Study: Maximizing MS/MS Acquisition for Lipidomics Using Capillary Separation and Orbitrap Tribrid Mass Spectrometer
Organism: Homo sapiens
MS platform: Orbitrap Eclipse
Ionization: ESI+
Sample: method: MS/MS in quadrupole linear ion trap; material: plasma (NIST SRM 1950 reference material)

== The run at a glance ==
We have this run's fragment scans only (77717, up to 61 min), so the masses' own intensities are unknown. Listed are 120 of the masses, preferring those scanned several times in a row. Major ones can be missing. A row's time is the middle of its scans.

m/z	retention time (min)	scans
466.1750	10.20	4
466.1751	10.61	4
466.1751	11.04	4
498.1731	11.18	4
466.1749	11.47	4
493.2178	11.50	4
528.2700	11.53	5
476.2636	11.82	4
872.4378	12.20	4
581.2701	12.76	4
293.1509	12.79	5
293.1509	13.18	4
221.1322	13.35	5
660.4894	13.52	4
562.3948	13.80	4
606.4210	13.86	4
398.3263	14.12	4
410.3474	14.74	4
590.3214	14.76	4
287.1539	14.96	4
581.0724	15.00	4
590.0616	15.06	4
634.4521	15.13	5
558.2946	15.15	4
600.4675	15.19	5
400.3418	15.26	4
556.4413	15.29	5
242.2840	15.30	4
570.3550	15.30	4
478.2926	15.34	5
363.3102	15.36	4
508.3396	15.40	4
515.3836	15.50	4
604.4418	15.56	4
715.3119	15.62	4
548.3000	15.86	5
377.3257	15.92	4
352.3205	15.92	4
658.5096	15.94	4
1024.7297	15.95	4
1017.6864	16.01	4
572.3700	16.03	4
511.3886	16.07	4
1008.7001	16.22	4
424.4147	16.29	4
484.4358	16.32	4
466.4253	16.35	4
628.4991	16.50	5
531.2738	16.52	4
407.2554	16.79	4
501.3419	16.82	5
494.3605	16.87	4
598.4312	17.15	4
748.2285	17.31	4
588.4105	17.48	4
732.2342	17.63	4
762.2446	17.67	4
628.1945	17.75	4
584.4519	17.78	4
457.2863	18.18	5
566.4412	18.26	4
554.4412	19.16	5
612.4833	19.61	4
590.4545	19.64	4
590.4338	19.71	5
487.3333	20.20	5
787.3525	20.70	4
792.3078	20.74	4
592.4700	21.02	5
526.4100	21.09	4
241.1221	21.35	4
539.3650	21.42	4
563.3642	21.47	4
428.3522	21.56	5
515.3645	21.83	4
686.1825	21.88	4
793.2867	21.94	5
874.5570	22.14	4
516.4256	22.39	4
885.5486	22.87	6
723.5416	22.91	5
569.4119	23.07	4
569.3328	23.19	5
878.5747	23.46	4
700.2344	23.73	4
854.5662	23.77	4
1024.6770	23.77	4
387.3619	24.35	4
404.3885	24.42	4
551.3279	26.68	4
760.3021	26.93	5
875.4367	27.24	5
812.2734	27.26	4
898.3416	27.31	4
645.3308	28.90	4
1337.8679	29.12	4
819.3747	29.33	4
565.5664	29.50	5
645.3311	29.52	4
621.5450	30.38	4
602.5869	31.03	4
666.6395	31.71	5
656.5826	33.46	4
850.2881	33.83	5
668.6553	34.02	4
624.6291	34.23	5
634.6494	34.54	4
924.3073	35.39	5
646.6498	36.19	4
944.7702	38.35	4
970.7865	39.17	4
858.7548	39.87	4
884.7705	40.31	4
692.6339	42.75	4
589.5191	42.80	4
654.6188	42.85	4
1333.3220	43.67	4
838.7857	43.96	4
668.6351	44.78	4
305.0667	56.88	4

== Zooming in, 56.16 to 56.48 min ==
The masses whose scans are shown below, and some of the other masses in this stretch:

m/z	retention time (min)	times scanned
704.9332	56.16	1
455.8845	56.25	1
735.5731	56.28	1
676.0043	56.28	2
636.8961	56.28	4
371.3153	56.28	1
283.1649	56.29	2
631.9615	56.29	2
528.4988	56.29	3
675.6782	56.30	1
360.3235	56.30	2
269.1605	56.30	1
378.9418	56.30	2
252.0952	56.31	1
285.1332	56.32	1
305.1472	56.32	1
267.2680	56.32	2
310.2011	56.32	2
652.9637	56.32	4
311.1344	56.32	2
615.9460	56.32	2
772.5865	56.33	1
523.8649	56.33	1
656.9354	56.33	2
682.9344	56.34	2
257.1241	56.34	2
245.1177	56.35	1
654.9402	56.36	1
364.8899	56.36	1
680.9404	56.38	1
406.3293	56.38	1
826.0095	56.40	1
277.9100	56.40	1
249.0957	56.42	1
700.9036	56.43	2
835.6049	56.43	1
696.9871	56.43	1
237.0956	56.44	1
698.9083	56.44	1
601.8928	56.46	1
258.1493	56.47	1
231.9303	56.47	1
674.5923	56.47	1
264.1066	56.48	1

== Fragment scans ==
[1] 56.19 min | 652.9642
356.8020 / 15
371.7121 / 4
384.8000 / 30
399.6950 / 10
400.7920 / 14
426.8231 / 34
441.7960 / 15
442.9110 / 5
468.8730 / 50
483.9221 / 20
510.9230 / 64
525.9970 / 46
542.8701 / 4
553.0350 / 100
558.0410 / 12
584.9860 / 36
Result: Likely inorganic or metal-containing ion.

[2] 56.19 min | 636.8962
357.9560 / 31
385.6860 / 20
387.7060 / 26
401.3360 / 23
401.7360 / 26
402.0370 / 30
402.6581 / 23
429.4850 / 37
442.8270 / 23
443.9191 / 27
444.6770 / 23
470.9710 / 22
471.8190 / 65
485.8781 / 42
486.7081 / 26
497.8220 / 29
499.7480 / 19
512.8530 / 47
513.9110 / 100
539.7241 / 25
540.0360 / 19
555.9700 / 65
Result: Likely inorganic or metal-containing ion.

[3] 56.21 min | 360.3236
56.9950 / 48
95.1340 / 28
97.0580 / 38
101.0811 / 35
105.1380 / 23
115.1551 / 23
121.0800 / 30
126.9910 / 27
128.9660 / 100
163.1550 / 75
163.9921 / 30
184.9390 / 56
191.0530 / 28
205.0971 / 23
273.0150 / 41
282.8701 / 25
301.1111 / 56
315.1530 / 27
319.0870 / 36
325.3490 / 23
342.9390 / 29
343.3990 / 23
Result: No confident formula. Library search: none.

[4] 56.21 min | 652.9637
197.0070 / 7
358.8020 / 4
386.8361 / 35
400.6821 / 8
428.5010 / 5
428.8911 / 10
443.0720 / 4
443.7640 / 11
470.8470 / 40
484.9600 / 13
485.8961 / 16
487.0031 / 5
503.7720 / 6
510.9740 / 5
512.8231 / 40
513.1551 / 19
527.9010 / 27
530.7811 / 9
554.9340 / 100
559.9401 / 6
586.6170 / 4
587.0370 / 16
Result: Likely inorganic or metal-containing ion.

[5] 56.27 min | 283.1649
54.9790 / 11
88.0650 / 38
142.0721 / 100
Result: Best ion formula, uncertain: C14H23N2O4+. This scan alone may not settle the call. Some main peaks are unassigned, so the spectrum may be mixed.

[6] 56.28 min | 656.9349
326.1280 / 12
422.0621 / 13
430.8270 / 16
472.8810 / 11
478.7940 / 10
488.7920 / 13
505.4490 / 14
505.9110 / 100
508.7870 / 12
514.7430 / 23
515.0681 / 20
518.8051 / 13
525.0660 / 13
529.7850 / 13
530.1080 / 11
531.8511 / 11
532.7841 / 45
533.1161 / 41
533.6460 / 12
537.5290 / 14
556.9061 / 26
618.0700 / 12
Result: Likely inorganic or metal-containing ion.

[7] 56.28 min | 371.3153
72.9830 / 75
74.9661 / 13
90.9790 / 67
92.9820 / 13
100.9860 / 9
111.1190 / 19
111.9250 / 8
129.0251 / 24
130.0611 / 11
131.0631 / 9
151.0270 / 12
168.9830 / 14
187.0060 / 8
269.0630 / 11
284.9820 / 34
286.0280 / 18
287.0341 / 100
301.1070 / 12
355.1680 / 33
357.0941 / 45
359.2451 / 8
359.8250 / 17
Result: Best ion formula, uncertain: C22H43O4+. Some main peaks are unassigned, so the spectrum may be mixed.

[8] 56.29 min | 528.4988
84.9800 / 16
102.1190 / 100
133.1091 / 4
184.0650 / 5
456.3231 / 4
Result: Best ion formula, uncertain: C32H66NO4+. Some main peaks are unassigned, so the spectrum may be mixed.

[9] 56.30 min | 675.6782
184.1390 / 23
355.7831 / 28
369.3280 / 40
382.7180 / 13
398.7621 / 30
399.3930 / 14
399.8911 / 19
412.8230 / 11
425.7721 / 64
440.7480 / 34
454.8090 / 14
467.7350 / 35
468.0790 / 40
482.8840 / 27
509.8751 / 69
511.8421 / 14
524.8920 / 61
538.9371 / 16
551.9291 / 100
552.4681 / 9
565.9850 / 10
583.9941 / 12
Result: Likely inorganic or metal-containing ion.

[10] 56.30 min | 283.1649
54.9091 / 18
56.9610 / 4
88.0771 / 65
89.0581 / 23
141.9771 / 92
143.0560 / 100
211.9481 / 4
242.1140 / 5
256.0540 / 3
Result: Best ion formula, uncertain: C14H23N2O4+. This scan alone may not settle the call. Some main peaks are unassigned, so the spectrum may be mixed.

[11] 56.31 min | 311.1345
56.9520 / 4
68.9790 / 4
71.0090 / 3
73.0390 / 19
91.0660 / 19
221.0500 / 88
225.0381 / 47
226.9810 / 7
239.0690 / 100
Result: Likely siloxane background ion. This scan alone may not settle the call.

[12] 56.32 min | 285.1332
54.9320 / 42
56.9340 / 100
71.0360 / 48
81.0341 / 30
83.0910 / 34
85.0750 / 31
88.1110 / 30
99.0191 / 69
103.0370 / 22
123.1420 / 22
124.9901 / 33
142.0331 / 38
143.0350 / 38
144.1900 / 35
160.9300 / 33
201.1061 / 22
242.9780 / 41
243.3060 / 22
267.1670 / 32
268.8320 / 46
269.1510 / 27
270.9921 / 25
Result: No confident formula. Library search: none.

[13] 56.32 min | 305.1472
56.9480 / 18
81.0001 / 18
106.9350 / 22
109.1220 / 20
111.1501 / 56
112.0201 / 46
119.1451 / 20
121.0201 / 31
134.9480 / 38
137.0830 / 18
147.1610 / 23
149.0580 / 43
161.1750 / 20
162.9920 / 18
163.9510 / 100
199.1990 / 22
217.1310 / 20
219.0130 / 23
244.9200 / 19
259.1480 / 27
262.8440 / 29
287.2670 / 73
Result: Best ion formula, uncertain: C14H22N2NaO4+. This ion alone may not settle the call. Some main peaks are unassigned, so the spectrum may be mixed.

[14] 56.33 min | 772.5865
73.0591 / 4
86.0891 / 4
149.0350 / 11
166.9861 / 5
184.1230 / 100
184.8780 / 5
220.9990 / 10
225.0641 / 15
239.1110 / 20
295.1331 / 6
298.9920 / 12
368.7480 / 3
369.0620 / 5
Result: Best ion formula, uncertain: C43H83NO8P+. This scan alone may not settle the call.

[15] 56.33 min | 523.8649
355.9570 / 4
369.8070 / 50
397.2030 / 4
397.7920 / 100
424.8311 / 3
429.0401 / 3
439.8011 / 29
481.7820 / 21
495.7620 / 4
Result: Likely inorganic or metal-containing ion.

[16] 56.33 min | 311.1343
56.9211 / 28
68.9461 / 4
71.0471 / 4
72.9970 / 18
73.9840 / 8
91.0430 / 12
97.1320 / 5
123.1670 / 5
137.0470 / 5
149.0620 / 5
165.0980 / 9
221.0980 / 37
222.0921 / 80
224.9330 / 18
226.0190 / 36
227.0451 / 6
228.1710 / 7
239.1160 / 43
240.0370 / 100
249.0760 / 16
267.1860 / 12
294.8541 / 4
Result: Likely siloxane background ion. This scan alone may not settle the call.

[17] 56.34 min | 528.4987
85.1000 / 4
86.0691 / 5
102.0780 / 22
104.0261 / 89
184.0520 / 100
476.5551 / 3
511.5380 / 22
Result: Best ion formula, uncertain: C32H66NO4+.

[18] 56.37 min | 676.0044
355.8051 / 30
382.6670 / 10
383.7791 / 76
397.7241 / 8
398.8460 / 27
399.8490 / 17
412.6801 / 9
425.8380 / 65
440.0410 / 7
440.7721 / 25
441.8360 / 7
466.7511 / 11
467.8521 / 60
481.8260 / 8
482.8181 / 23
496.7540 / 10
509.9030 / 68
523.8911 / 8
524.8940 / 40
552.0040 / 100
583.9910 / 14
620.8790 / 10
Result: Likely inorganic or metal-containing ion.

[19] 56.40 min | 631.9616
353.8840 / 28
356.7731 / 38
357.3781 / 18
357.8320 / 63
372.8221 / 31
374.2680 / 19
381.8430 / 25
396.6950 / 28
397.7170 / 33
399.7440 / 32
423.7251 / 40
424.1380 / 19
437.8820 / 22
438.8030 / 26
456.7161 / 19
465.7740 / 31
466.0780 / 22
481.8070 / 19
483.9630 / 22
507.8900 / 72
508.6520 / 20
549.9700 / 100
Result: Likely inorganic or metal-containing ion.

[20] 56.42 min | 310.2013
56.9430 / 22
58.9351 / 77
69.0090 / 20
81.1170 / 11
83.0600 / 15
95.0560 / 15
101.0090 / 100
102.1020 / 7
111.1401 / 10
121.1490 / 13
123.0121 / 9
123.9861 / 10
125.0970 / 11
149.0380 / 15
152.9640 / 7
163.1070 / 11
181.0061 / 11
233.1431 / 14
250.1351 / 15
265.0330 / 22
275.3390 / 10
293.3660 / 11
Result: Best ion formula, uncertain: C17H28NO4+. Some main peaks are unassigned, so the spectrum may be mixed.

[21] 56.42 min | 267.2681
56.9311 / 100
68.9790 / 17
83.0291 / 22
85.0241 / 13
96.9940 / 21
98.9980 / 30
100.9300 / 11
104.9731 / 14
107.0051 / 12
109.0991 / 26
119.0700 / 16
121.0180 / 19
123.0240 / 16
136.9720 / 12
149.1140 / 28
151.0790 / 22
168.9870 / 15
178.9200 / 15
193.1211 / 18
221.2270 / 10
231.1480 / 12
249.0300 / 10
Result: No confident formula. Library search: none.

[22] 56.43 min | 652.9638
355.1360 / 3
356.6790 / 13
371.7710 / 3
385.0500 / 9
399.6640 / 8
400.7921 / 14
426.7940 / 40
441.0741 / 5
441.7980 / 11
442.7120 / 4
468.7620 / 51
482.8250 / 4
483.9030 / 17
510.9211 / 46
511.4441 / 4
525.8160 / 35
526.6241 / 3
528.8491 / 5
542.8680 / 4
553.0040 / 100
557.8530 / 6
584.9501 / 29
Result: Likely inorganic or metal-containing ion.

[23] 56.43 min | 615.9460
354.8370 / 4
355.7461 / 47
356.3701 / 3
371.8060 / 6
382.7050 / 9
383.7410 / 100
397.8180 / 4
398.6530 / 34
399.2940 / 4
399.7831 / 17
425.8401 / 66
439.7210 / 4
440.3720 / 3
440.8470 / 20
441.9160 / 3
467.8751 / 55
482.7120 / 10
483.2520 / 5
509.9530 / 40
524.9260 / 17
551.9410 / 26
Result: Likely inorganic or metal-containing ion.

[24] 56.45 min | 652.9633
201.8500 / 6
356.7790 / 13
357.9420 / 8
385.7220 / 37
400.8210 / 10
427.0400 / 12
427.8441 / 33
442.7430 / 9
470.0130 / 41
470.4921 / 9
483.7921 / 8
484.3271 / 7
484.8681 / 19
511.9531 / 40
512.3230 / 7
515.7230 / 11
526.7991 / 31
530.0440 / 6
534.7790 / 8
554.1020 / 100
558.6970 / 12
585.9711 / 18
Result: Likely inorganic or metal-containing ion.

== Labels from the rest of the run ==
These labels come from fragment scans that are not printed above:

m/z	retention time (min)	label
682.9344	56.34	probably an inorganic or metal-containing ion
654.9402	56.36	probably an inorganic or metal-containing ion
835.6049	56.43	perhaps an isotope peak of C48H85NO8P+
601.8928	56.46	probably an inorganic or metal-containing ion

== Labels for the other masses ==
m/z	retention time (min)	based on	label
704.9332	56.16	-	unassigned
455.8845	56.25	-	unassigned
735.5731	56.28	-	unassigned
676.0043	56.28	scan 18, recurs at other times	probably an inorganic or metal-containing ion (perhaps background, or a peak's tail)
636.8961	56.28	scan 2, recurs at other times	probably an inorganic or metal-containing ion (perhaps background, or a peak's tail)
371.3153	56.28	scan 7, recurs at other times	tentatively C22H43O4+ (the spectrum may be mixed) (perhaps background, or a peak's tail)
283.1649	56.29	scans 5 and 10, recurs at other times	tentatively C14H23N2O4+ (the spectrum may be mixed) (perhaps background, or a peak's tail)
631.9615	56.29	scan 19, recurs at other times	probably an inorganic or metal-containing ion (perhaps background, or a peak's tail)
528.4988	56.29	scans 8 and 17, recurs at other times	tentatively C32H66NO4+ (the spectrum may be mixed) (perhaps background, or a peak's tail)
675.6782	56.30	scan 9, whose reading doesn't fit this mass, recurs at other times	unassigned (perhaps background, or a peak's tail)
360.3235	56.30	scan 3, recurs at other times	unassigned (perhaps background, or a peak's tail)
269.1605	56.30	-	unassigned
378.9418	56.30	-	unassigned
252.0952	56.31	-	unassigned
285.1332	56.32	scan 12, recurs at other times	unassigned (perhaps background, or a peak's tail)
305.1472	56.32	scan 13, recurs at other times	tentatively C14H22N2NaO4+ (the spectrum may be mixed) (perhaps background, or a peak's tail)
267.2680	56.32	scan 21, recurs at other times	unassigned (perhaps background, or a peak's tail)
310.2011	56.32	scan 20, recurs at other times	tentatively C17H28NO4+ (the spectrum may be mixed) (perhaps background, or a peak's tail)
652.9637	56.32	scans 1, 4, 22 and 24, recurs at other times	probably an inorganic or metal-containing ion (perhaps background, or a peak's tail)
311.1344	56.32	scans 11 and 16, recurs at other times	probably a siloxane background ion (perhaps background, or a peak's tail)
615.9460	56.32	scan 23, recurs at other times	probably an inorganic or metal-containing ion (perhaps background, or a peak's tail)
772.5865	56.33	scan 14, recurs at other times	tentatively C43H83NO8P+ (perhaps background, or a peak's tail)
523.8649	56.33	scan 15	probably an inorganic or metal-containing ion
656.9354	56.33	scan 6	probably an inorganic or metal-containing ion
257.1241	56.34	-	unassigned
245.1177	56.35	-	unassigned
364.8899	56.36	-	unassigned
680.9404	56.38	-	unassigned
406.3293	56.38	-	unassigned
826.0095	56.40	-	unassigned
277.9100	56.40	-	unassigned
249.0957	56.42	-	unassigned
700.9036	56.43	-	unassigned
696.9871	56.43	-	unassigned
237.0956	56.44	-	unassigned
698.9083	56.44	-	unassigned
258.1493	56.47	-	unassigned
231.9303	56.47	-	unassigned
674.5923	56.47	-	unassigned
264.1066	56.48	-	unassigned